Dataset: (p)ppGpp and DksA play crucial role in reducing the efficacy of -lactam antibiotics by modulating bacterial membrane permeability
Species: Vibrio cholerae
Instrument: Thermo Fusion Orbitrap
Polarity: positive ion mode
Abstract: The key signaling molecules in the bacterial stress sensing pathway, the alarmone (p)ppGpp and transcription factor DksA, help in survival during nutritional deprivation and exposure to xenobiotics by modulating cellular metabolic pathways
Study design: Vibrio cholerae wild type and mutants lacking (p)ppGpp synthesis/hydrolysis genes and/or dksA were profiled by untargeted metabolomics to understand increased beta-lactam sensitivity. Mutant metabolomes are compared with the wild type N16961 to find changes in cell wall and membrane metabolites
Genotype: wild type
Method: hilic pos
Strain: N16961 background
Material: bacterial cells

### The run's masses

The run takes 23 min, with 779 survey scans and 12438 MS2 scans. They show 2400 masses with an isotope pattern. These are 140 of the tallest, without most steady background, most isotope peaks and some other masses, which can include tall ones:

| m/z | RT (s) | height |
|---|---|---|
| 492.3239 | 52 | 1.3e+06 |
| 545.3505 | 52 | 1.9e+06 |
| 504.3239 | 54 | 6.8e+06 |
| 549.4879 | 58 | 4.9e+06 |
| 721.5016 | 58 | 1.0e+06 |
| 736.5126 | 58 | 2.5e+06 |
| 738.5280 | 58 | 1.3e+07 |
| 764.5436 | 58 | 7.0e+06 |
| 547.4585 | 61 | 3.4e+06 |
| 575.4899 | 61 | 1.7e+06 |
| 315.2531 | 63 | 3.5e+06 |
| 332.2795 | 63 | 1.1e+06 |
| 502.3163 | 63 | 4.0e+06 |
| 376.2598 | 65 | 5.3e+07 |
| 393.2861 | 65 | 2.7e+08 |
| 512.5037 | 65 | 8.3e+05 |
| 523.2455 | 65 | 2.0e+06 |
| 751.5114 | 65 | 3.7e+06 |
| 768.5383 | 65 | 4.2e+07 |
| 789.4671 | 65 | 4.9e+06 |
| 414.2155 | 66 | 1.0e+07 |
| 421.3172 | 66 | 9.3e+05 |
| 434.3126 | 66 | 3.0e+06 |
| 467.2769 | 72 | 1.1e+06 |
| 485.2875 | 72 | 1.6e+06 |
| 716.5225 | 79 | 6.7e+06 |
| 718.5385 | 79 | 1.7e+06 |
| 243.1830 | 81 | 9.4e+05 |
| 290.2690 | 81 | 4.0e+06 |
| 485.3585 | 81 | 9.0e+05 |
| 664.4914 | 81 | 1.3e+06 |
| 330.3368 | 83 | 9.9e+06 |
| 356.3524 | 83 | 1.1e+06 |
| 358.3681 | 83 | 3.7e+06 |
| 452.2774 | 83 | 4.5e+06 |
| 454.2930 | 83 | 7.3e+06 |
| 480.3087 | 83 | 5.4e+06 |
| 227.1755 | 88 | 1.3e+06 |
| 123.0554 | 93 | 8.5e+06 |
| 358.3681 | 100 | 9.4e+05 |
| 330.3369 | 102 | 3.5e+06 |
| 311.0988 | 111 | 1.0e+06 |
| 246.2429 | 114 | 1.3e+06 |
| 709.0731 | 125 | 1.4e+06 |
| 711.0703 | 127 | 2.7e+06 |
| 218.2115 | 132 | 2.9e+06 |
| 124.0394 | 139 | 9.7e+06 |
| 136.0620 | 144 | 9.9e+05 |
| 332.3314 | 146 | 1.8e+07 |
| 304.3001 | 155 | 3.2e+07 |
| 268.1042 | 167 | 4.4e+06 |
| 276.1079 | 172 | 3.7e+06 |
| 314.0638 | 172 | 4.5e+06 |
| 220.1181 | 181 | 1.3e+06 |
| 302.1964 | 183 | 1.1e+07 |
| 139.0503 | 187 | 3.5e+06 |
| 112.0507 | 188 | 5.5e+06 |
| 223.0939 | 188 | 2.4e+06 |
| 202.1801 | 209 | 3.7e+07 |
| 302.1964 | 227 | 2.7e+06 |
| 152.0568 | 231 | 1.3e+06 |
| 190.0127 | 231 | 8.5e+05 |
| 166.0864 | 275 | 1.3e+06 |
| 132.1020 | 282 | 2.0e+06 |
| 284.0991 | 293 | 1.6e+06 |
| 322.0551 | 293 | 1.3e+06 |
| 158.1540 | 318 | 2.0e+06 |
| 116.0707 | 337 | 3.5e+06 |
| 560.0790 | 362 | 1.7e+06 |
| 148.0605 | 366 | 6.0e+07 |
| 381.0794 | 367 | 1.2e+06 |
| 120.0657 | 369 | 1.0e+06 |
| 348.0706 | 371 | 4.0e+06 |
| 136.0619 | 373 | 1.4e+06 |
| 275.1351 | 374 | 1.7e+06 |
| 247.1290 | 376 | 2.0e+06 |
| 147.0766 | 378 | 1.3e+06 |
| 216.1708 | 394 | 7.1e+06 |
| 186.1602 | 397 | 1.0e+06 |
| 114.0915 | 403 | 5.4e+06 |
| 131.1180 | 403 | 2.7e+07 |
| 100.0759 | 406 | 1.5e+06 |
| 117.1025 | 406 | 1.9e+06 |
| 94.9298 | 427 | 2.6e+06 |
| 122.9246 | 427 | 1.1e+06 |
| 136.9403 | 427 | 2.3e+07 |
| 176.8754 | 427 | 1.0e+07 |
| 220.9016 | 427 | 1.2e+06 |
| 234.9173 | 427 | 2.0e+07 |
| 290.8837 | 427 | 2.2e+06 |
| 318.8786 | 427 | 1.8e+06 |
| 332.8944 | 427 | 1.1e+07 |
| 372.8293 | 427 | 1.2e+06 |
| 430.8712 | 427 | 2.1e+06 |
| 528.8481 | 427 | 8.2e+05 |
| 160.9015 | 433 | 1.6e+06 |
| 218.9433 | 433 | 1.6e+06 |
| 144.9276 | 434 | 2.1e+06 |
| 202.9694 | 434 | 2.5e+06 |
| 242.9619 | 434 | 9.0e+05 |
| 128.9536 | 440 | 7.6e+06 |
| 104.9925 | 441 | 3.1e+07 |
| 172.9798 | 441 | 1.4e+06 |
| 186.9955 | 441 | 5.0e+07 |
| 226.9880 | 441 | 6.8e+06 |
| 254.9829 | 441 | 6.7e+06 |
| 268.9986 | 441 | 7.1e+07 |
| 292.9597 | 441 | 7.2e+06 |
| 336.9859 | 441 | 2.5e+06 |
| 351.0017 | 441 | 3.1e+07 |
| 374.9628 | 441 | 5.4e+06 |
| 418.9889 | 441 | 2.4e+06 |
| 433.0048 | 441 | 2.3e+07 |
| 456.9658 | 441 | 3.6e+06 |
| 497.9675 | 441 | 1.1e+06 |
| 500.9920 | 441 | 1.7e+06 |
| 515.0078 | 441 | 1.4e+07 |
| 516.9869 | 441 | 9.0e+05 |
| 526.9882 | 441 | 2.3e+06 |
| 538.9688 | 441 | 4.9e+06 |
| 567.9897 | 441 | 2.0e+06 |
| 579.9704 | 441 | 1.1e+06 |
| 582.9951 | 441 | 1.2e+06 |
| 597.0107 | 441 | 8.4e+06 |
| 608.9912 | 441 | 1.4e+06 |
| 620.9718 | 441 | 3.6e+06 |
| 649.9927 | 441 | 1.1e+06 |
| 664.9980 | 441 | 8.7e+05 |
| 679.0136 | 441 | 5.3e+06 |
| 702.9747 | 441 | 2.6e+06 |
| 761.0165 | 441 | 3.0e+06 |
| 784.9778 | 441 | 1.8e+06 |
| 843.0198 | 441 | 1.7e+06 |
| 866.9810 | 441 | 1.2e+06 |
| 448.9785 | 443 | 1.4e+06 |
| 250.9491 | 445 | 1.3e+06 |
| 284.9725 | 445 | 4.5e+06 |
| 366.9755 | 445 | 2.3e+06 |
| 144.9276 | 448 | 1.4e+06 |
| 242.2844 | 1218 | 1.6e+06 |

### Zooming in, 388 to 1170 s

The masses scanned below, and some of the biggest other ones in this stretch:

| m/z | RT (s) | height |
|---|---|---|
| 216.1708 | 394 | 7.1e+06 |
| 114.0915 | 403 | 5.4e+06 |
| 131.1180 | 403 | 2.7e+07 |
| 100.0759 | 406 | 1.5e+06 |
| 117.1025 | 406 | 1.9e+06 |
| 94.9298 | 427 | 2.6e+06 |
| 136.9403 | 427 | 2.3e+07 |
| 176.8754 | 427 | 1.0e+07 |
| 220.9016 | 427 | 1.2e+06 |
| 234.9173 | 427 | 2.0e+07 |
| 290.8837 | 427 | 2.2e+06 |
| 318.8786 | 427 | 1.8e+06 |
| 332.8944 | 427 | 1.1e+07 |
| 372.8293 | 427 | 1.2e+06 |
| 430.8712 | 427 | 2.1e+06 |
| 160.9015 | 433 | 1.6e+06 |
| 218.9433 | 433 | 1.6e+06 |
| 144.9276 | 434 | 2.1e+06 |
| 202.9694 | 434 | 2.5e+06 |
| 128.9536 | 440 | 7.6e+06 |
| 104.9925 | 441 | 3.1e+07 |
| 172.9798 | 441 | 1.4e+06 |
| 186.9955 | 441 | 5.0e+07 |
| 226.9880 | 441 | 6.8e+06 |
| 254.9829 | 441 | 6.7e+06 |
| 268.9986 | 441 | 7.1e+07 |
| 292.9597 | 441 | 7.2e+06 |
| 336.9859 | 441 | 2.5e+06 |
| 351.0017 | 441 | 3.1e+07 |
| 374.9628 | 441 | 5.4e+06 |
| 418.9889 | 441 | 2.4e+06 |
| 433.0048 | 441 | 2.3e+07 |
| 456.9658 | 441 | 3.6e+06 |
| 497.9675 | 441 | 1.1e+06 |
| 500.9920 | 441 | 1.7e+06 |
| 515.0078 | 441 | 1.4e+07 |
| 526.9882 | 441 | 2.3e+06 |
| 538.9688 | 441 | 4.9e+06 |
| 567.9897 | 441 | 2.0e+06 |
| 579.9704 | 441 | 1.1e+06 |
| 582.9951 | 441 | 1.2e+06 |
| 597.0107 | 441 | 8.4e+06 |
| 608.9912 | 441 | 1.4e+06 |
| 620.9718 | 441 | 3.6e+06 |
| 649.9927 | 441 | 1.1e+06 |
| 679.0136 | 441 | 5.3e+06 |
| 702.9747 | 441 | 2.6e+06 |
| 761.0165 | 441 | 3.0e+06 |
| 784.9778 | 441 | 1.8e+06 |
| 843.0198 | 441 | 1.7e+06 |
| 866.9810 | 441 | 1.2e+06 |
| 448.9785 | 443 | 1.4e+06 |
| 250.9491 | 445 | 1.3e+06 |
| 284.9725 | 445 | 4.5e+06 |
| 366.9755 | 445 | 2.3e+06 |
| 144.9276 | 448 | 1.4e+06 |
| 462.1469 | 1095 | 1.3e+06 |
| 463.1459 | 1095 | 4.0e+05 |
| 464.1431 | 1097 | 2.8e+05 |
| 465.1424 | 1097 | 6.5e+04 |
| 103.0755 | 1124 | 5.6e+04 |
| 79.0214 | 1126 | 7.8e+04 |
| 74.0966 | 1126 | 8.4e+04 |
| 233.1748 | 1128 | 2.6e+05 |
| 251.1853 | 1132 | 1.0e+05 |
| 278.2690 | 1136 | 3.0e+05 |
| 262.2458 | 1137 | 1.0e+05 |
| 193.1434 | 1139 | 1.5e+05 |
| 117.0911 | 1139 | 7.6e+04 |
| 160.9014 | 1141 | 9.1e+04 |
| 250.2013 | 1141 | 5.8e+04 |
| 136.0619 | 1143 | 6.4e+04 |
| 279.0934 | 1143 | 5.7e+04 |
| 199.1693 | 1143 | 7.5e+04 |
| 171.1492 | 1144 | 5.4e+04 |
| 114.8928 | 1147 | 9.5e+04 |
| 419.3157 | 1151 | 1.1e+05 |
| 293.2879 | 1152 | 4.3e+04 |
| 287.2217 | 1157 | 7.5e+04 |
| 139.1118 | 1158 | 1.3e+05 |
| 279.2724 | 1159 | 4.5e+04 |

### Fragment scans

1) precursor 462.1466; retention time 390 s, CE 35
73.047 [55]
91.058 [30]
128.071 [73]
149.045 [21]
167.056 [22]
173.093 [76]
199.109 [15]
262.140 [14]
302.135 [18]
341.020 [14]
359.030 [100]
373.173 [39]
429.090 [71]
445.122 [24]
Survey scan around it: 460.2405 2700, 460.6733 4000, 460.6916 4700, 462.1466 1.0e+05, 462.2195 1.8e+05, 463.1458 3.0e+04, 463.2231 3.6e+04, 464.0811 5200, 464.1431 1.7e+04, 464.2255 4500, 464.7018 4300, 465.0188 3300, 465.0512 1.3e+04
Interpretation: Likely siloxane background ion. The spectrum may be mixed.

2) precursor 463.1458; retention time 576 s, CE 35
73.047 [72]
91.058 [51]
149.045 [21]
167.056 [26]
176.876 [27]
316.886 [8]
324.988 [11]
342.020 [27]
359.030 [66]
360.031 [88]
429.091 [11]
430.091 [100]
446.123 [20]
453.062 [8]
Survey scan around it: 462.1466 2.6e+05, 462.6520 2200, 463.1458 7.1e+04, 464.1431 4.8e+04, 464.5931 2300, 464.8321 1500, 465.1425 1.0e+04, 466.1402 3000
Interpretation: Likely siloxane background ion.

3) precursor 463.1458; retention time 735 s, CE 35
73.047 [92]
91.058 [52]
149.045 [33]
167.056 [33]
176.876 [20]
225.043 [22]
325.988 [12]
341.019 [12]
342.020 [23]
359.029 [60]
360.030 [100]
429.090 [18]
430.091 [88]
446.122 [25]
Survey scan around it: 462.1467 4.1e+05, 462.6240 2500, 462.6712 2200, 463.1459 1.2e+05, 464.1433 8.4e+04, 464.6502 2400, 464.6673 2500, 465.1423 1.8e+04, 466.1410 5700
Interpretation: Likely siloxane background ion.

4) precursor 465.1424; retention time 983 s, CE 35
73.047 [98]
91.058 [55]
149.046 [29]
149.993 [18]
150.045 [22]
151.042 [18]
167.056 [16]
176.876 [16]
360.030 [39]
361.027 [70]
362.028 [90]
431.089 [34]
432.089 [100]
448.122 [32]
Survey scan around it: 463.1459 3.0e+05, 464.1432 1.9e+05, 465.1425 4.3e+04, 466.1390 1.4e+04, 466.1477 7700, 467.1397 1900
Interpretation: Likely metal adduct ion.

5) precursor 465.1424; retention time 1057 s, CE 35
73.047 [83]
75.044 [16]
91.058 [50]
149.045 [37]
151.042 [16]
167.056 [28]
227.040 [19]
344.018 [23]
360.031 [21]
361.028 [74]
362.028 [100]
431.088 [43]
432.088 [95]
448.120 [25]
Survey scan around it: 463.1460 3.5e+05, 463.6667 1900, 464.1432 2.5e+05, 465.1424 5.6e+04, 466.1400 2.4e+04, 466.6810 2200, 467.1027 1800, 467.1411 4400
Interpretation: Likely metal adduct ion.

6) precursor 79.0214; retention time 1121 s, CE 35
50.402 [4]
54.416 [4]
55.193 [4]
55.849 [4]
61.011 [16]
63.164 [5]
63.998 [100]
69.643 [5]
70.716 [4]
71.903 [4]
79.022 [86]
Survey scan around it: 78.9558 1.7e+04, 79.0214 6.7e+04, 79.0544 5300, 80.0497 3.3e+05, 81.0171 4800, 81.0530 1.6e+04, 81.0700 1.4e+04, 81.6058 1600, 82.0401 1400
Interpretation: Likely formula C2H6OS ([M+H]+, ion C2H7OS+).
Possible structures for C2H6OS [M+H]+ (probability): 0.40 Dimethyl sulfoxide, C[S+](C)[O-] | 0.10 2-Mercaptoethanol, OCCS | 0.03 1-sulfanylethanol, CC(O)S | 0.47 something else
Fragment ions: 79.022 C2H7OS+ precursor | 61.011 C2H5S+

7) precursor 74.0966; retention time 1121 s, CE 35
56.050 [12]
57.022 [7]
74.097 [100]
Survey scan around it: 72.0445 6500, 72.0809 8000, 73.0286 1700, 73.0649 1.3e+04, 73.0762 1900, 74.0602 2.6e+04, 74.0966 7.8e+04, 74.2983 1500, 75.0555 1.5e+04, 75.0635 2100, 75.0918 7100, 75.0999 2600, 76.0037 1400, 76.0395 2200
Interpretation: Composition C4H12N+; not identified further. This scan alone may not settle the call.

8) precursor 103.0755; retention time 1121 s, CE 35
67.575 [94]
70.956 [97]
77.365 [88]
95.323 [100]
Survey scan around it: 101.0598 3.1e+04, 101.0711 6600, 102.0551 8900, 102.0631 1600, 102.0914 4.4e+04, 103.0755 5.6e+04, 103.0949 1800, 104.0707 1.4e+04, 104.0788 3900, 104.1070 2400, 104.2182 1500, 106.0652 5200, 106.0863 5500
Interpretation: Composition C5H11O2+; not identified further. This scan alone may not settle the call. Some main peaks are unassigned, so the spectrum may be mixed.

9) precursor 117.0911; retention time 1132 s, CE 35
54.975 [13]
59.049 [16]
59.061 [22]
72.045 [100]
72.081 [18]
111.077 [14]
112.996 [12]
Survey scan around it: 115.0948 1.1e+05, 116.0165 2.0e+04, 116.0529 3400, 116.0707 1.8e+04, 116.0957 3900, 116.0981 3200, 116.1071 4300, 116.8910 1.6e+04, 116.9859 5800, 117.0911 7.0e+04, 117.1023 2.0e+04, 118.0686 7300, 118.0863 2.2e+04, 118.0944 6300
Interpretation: Likely formula C6H12O2 ([M+H]+, ion C6H13O2+). Some main peaks are unassigned, so the spectrum may be mixed.

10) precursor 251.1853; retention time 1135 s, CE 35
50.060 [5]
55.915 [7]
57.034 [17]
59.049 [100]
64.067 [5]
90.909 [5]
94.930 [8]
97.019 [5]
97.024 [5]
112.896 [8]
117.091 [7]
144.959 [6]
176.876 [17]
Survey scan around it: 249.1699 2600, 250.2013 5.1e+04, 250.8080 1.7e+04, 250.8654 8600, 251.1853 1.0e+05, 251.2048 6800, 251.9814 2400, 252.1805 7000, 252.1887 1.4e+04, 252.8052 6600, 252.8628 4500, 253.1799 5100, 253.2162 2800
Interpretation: Best ion formula, uncertain: C12H27O5+. This scan alone may not settle the call.
Possible structures for C12H26O5 [M+H]+ (probability): 0.34 Tetrapropylene glycol, CC(O)COC(C)COC(C)COC(C)CO | 0.05 CC(O)COC(C)COCC(C)OCC(C)O | 0.61 something else
Fragment ions: 117.091 C6H13O2+ | 59.049 C3H7O+ | 57.034 C3H5O+

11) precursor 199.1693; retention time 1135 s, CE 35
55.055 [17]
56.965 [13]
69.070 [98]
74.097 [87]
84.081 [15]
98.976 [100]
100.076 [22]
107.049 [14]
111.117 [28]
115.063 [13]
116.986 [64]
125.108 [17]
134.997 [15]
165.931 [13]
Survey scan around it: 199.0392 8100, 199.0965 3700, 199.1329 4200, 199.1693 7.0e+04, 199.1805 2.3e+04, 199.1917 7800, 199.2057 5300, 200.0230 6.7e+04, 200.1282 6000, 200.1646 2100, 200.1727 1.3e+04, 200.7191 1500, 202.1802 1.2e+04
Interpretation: Low-mass fragments fit 125.108 C7H13N2+, 111.117 C8H15+, 69.070 C5H9+, 55.055 C4H7+.

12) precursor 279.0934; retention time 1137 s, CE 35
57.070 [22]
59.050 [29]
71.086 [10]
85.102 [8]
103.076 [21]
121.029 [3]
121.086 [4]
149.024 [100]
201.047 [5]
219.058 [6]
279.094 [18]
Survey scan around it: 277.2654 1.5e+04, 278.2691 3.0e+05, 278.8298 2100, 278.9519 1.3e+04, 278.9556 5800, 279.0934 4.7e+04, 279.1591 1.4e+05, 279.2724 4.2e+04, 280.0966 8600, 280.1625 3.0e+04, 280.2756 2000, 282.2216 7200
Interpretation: Best ion formula, uncertain: C18H16OP+. Some main peaks are unassigned, so the spectrum may be mixed. The spectrum may be mixed.

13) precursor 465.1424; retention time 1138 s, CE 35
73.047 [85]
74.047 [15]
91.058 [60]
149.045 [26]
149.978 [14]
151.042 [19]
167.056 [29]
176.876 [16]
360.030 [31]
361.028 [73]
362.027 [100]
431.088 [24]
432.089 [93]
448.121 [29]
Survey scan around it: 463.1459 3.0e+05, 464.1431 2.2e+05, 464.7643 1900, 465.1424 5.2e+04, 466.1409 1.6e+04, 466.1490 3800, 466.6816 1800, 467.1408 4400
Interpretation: Likely metal adduct ion.

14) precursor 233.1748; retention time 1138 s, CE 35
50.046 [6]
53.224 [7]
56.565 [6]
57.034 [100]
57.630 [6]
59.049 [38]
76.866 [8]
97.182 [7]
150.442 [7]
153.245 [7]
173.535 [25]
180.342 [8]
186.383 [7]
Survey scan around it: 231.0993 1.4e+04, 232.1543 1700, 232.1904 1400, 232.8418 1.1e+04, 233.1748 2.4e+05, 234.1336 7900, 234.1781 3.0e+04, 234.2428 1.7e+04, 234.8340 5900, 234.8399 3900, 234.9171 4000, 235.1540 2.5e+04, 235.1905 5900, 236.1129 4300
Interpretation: Composition C12H25O4+; not identified further.
Fragment ions: 59.049 C3H7O+ | 57.034 C3H5O+

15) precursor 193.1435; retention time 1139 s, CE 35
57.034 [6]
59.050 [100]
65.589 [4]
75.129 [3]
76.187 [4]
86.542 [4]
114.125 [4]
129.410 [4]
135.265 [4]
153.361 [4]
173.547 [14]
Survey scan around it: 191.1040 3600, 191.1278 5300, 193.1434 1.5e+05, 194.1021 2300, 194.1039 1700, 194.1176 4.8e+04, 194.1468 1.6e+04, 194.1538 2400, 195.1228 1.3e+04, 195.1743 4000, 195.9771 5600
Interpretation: Composition C9H21O4+; not identified further.
Fragment ions: 59.050 C3H7O+ | 57.034 C3H5O+

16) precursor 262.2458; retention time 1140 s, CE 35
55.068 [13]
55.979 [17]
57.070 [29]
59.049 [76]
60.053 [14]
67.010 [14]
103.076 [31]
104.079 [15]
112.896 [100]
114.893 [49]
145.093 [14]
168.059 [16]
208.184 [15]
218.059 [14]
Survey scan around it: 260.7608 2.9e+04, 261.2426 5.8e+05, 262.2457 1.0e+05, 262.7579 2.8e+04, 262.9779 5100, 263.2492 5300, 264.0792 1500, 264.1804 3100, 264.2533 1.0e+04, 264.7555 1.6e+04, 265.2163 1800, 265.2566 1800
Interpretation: Composition C15H33O3+; not identified further. The selected precursor is its M+1 isotope peak.

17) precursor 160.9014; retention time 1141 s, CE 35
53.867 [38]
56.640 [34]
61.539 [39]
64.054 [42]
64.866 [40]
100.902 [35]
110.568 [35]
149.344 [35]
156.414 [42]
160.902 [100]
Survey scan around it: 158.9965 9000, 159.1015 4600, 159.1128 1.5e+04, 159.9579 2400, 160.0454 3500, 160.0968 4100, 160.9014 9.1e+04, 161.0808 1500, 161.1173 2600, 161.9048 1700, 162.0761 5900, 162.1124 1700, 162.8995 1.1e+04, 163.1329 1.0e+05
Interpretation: Likely inorganic or metal-containing ion. This scan alone may not settle the call.

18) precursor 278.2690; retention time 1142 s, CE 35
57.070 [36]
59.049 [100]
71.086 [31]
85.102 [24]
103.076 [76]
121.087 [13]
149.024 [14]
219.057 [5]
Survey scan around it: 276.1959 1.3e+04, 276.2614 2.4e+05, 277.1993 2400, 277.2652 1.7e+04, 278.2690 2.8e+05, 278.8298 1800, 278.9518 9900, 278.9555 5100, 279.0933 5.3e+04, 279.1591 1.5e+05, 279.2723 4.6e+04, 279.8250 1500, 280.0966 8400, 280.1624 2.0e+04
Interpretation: Tentatively 1-[2-(2-methoxyethoxy)ethoxy]decane, CCCCCCCCCCOCCOCCOC or a related isomer (C15H32O3, [M+NH4]+). Likely class: Organooxygen compounds.
Fragment ions: 121.087 C5H13O3+ | 103.076 C5H11O2+ | 85.102 C6H13+ | 71.086 C5H11+ | 59.049 C3H7O+ | 57.070 C4H9+

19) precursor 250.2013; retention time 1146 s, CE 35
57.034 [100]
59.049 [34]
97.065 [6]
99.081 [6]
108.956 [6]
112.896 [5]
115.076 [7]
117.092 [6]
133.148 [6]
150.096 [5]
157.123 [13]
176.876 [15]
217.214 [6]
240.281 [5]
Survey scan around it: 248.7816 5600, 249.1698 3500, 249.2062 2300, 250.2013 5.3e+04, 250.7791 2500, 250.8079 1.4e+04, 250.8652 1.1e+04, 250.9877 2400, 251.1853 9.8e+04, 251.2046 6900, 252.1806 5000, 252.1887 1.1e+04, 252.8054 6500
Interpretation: Best ion formula, uncertain: C12H28NO4+.
Possible structures for C12H24O4 [M+NH4]+ (probability): 0.31 C=CCOCC(C)OCC(C)OCC(C)O | 0.05 2-[2-(2-prop-2-enoxypropoxy)propoxy]propan-1-ol, C=CCOC(C)COC(C)COC(C)CO | 0.64 something else
Fragment ions: 157.123 C9H17O2+ | 117.092 C6H13O2+ | 115.076 C6H11O2+ | 99.081 C6H11O+ | 97.065 C6H9O+ | 59.049 C3H7O+ | 57.034 C3H5O+

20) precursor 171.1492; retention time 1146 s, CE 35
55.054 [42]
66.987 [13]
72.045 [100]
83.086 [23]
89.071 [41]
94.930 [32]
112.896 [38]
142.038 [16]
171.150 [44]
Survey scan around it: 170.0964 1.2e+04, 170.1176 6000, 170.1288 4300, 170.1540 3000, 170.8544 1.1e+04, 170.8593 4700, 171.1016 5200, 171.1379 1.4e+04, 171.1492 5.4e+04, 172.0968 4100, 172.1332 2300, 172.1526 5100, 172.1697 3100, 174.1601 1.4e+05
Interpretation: Tentatively 3-Cyclohexyl-1,1-dimethylurea, CN(C)C(=O)NC1CCCCC1 (C9H18N2O, [M+H]+).
Possible structures for C9H18N2O [M+H]+ (probability): 0.60 3-Cyclohexyl-1,1-dimethylurea, CN(C)C(=O)NC1CCCCC1 | 0.05 N,N,4,4,6-pentamethyl-5,6-dihydro-1,3-oxazin-2-amine, CC1CC(C)(C)N=C(N(C)C)O1 | 0.35 something else
Fragment ions: 171.150 C9H19N2O+ precursor | 89.071 C3H9N2O+ | 83.086 C6H11+ | 72.045 C3H6NO+ | 55.054 C4H7+

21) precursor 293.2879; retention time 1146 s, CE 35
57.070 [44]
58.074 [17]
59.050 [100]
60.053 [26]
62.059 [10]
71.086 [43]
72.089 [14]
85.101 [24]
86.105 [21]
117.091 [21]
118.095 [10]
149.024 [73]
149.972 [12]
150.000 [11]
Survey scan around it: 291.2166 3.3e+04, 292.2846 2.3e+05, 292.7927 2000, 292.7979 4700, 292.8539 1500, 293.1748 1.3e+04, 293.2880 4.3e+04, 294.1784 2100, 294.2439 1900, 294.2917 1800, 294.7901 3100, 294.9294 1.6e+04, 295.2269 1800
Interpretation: Likely formula C16H34O3 ([M+NH4]+, ion C16H38NO3+). The selected precursor is its M+1 isotope peak.

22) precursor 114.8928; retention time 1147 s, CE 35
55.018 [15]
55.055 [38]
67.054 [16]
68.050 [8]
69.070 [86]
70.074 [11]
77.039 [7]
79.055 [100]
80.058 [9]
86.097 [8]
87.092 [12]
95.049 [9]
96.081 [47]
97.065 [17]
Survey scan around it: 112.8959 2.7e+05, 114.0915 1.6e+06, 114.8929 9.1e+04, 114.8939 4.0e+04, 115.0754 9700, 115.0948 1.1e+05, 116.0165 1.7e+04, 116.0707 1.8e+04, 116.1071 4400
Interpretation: Unknown. The spectrum may be mixed.

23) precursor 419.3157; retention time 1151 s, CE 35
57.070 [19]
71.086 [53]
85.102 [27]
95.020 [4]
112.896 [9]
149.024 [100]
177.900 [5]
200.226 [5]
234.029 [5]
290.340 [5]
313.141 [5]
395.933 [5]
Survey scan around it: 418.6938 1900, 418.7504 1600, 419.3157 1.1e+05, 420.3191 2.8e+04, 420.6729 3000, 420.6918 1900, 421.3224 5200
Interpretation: Ranked ion formulas (unconfirmed): C26H43O4+, score 0.87. The first would be C26H42O4 as [M+H]+. Under C26H43O4+: assigned ions: 149.024 C8H5O3+, 85.102 C6H13+, 71.086 C5H11+, 57.070 C4H9+.

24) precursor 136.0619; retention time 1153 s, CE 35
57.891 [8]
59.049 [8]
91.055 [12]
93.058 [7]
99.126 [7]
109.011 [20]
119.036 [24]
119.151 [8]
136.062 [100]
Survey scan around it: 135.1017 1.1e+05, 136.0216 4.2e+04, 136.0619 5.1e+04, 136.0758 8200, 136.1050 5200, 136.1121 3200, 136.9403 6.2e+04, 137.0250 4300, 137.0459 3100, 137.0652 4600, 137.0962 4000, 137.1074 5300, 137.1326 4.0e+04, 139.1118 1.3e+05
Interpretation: Composition C5H6N5+; not identified further. The spectrum may be mixed.

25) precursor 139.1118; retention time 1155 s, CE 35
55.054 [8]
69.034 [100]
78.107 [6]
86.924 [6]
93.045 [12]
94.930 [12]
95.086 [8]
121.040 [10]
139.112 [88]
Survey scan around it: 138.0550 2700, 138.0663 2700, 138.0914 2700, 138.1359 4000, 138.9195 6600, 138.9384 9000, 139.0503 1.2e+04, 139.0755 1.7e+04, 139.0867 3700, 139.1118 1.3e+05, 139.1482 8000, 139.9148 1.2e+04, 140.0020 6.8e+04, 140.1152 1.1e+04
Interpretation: Likely formula C9H14O ([M+H]+, ion C9H15O+).
Possible structures for C9H14O [M+H]+ (probability): 0.15 Isophorone, CC1=CC(=O)CC(C)(C)C1 | 0.08 nona-2,8-dien-4-one, C=CCCCC(=O)C=CC | 0.08 2-pentylfuran, CCCCCc1ccco1 | 0.69 something else
Fragment ions: 139.112 C9H15O+ precursor | 95.086 C7H11+ | 69.034 C4H5O+ | 55.054 C4H7+

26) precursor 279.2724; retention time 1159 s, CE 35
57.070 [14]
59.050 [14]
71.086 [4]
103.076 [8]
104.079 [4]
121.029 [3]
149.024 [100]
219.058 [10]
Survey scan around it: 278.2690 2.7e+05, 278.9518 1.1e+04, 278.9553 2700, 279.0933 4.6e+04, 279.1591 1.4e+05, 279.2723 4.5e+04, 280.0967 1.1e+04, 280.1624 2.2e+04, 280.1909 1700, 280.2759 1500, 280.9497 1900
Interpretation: Composition C15H36NO3+; not identified further. The selected precursor is its M+1 isotope peak. The spectrum may be mixed.

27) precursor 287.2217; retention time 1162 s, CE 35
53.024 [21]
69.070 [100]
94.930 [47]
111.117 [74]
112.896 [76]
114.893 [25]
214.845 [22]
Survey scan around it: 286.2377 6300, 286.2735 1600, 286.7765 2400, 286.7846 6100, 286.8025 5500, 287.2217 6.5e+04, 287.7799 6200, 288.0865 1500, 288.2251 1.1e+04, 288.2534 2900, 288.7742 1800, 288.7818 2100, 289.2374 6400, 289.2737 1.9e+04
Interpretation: Likely 2,2,4-Trimethyl-1,3-pentadienol diisobutyrate, CC(C)C(=O)OCC(C)(C)C(OC(=O)C(C)C)C(C)C (C16H30O4, [M+H]+).

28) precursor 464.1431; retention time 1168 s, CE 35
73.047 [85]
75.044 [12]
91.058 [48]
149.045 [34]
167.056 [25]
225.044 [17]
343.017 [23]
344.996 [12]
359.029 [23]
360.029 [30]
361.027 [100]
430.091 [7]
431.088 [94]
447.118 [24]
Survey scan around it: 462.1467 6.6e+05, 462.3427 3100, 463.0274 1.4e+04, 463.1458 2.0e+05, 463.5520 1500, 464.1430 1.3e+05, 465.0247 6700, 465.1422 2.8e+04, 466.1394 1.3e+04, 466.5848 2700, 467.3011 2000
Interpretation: Mass differences fit NH3 to 447.118. Low-mass fragments fit 149.045 C5H9O5+, 75.044 C3H7O2+.

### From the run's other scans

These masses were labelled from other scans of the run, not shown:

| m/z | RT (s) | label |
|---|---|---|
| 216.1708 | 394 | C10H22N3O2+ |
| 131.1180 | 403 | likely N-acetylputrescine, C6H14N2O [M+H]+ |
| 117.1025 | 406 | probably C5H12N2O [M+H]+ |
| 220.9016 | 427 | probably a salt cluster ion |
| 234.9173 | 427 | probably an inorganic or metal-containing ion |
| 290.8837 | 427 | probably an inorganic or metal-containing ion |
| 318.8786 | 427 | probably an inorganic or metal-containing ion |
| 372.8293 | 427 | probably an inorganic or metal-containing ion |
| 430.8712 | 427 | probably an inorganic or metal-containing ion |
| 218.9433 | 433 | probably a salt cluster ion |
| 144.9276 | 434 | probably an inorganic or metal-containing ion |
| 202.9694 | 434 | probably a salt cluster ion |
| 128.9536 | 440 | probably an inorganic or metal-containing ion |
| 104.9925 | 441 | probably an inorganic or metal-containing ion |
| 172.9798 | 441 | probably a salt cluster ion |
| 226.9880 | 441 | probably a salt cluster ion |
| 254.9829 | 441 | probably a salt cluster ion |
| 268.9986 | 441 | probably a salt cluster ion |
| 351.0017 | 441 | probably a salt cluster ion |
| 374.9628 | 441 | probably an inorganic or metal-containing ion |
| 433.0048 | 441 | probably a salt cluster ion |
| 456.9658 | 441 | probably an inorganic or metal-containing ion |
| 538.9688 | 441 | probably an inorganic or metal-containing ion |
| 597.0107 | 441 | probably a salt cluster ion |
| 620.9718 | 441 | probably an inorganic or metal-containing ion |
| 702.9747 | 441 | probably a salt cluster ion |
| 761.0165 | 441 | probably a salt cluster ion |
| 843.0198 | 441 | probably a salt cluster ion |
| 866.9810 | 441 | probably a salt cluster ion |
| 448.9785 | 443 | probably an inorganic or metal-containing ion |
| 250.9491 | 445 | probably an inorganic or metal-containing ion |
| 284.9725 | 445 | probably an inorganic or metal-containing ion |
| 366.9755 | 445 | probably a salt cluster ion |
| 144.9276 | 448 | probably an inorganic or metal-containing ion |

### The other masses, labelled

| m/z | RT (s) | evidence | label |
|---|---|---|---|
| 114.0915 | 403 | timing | probably [M+H-NH3]+ of the molecule that gives 131.1180 (likely N-acetylputrescine) |
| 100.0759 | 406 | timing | probably [M+H-NH3]+ of the molecule that gives 117.1025 (C5H12N2O) |
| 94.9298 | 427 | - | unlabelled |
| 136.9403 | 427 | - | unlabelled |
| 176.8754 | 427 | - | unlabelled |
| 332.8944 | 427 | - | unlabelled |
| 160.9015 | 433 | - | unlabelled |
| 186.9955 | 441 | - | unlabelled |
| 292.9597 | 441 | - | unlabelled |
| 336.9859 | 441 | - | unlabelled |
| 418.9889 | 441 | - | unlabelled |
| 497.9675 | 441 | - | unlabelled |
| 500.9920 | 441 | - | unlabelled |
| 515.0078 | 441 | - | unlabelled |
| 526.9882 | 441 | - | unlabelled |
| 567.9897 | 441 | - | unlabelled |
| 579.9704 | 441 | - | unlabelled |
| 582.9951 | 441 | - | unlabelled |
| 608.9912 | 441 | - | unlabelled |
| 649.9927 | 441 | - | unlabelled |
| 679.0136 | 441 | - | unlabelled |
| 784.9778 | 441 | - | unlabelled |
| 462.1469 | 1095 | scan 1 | probably a siloxane background ion |
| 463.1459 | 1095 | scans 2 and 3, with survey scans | probably an isotope peak of 462.1469 |
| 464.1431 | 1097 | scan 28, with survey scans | probably an isotope peak of 462.1469 |
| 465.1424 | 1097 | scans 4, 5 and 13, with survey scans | probably an isotope peak of 462.1469 |
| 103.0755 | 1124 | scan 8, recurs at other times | probably C5H11O2+ (the spectrum may be mixed) (perhaps background, or a peak's tail) |
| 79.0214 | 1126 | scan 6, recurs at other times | probably C2H6OS [M+H]+ (perhaps background, or a peak's tail) |
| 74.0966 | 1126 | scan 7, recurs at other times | probably C4H12N+ (perhaps background, or a peak's tail) |
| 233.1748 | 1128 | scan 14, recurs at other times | C12H25O4+ (perhaps background, or a peak's tail) |
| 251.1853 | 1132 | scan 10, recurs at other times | tentatively C12H27O5+ (perhaps background, or a peak's tail) |
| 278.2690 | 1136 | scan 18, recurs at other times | tentatively 1-[2-(2-methoxyethoxy)ethoxy]decane or an isomer, C15H32O3 [M+NH4]+, usually a lab contaminant (perhaps background, or a peak's tail) |
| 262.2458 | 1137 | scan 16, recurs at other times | perhaps an isotope peak of C15H33O3+ (perhaps background, or a peak's tail) |
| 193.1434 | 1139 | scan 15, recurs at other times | C9H21O4+ (perhaps background, or a peak's tail) |
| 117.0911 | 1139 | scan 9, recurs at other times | probably C6H12O2 [M+H]+ (the spectrum may be mixed) (perhaps background, or a peak's tail) |
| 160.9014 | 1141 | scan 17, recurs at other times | probably an inorganic or metal-containing ion (perhaps background, or a peak's tail) |
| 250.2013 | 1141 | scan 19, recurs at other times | tentatively C12H28NO4+ (perhaps background, or a peak's tail) |
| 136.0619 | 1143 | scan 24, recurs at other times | probably C5H6N5+ (the spectrum may be mixed) (perhaps background, or a peak's tail) |
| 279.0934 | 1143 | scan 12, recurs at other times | tentatively C18H16OP+ (the spectrum may be mixed) (perhaps background, or a peak's tail) |
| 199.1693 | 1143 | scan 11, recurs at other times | unlabelled (perhaps background, or a peak's tail) |
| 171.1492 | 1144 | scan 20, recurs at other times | tentatively 3-Cyclohexyl-1,1-dimethylurea, C9H18N2O [M+H]+ (perhaps background, or a peak's tail) |
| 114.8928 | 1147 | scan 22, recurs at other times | unlabelled (perhaps background, or a peak's tail) |
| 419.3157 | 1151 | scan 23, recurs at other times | unlabelled (perhaps background, or a peak's tail) |
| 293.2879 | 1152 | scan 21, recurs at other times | perhaps an isotope peak of C16H38NO3+ (perhaps background, or a peak's tail) |
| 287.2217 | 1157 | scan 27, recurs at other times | likely 2,2,4-Trimethyl-1,3-pentadienol diisobutyrate, C16H30O4 [M+H]+, usually a lab contaminant (perhaps background, or a peak's tail) |
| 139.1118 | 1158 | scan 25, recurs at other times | probably C9H14O [M+H]+ (perhaps background, or a peak's tail) |
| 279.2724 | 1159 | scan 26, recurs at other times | perhaps an isotope peak of C15H36NO3+ (perhaps background, or a peak's tail) |

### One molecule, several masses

- At 403 s, 2 masses probably come from one molecule, likely N-acetylputrescine (C6H14N2O): 131.1180 [M+H]+ and 114.0915 [M+H-NH3]+.
- At 406 s, 2 masses probably come from one molecule, C5H12N2O: 117.1025 [M+H]+ and 100.0759 [M+H-NH3]+.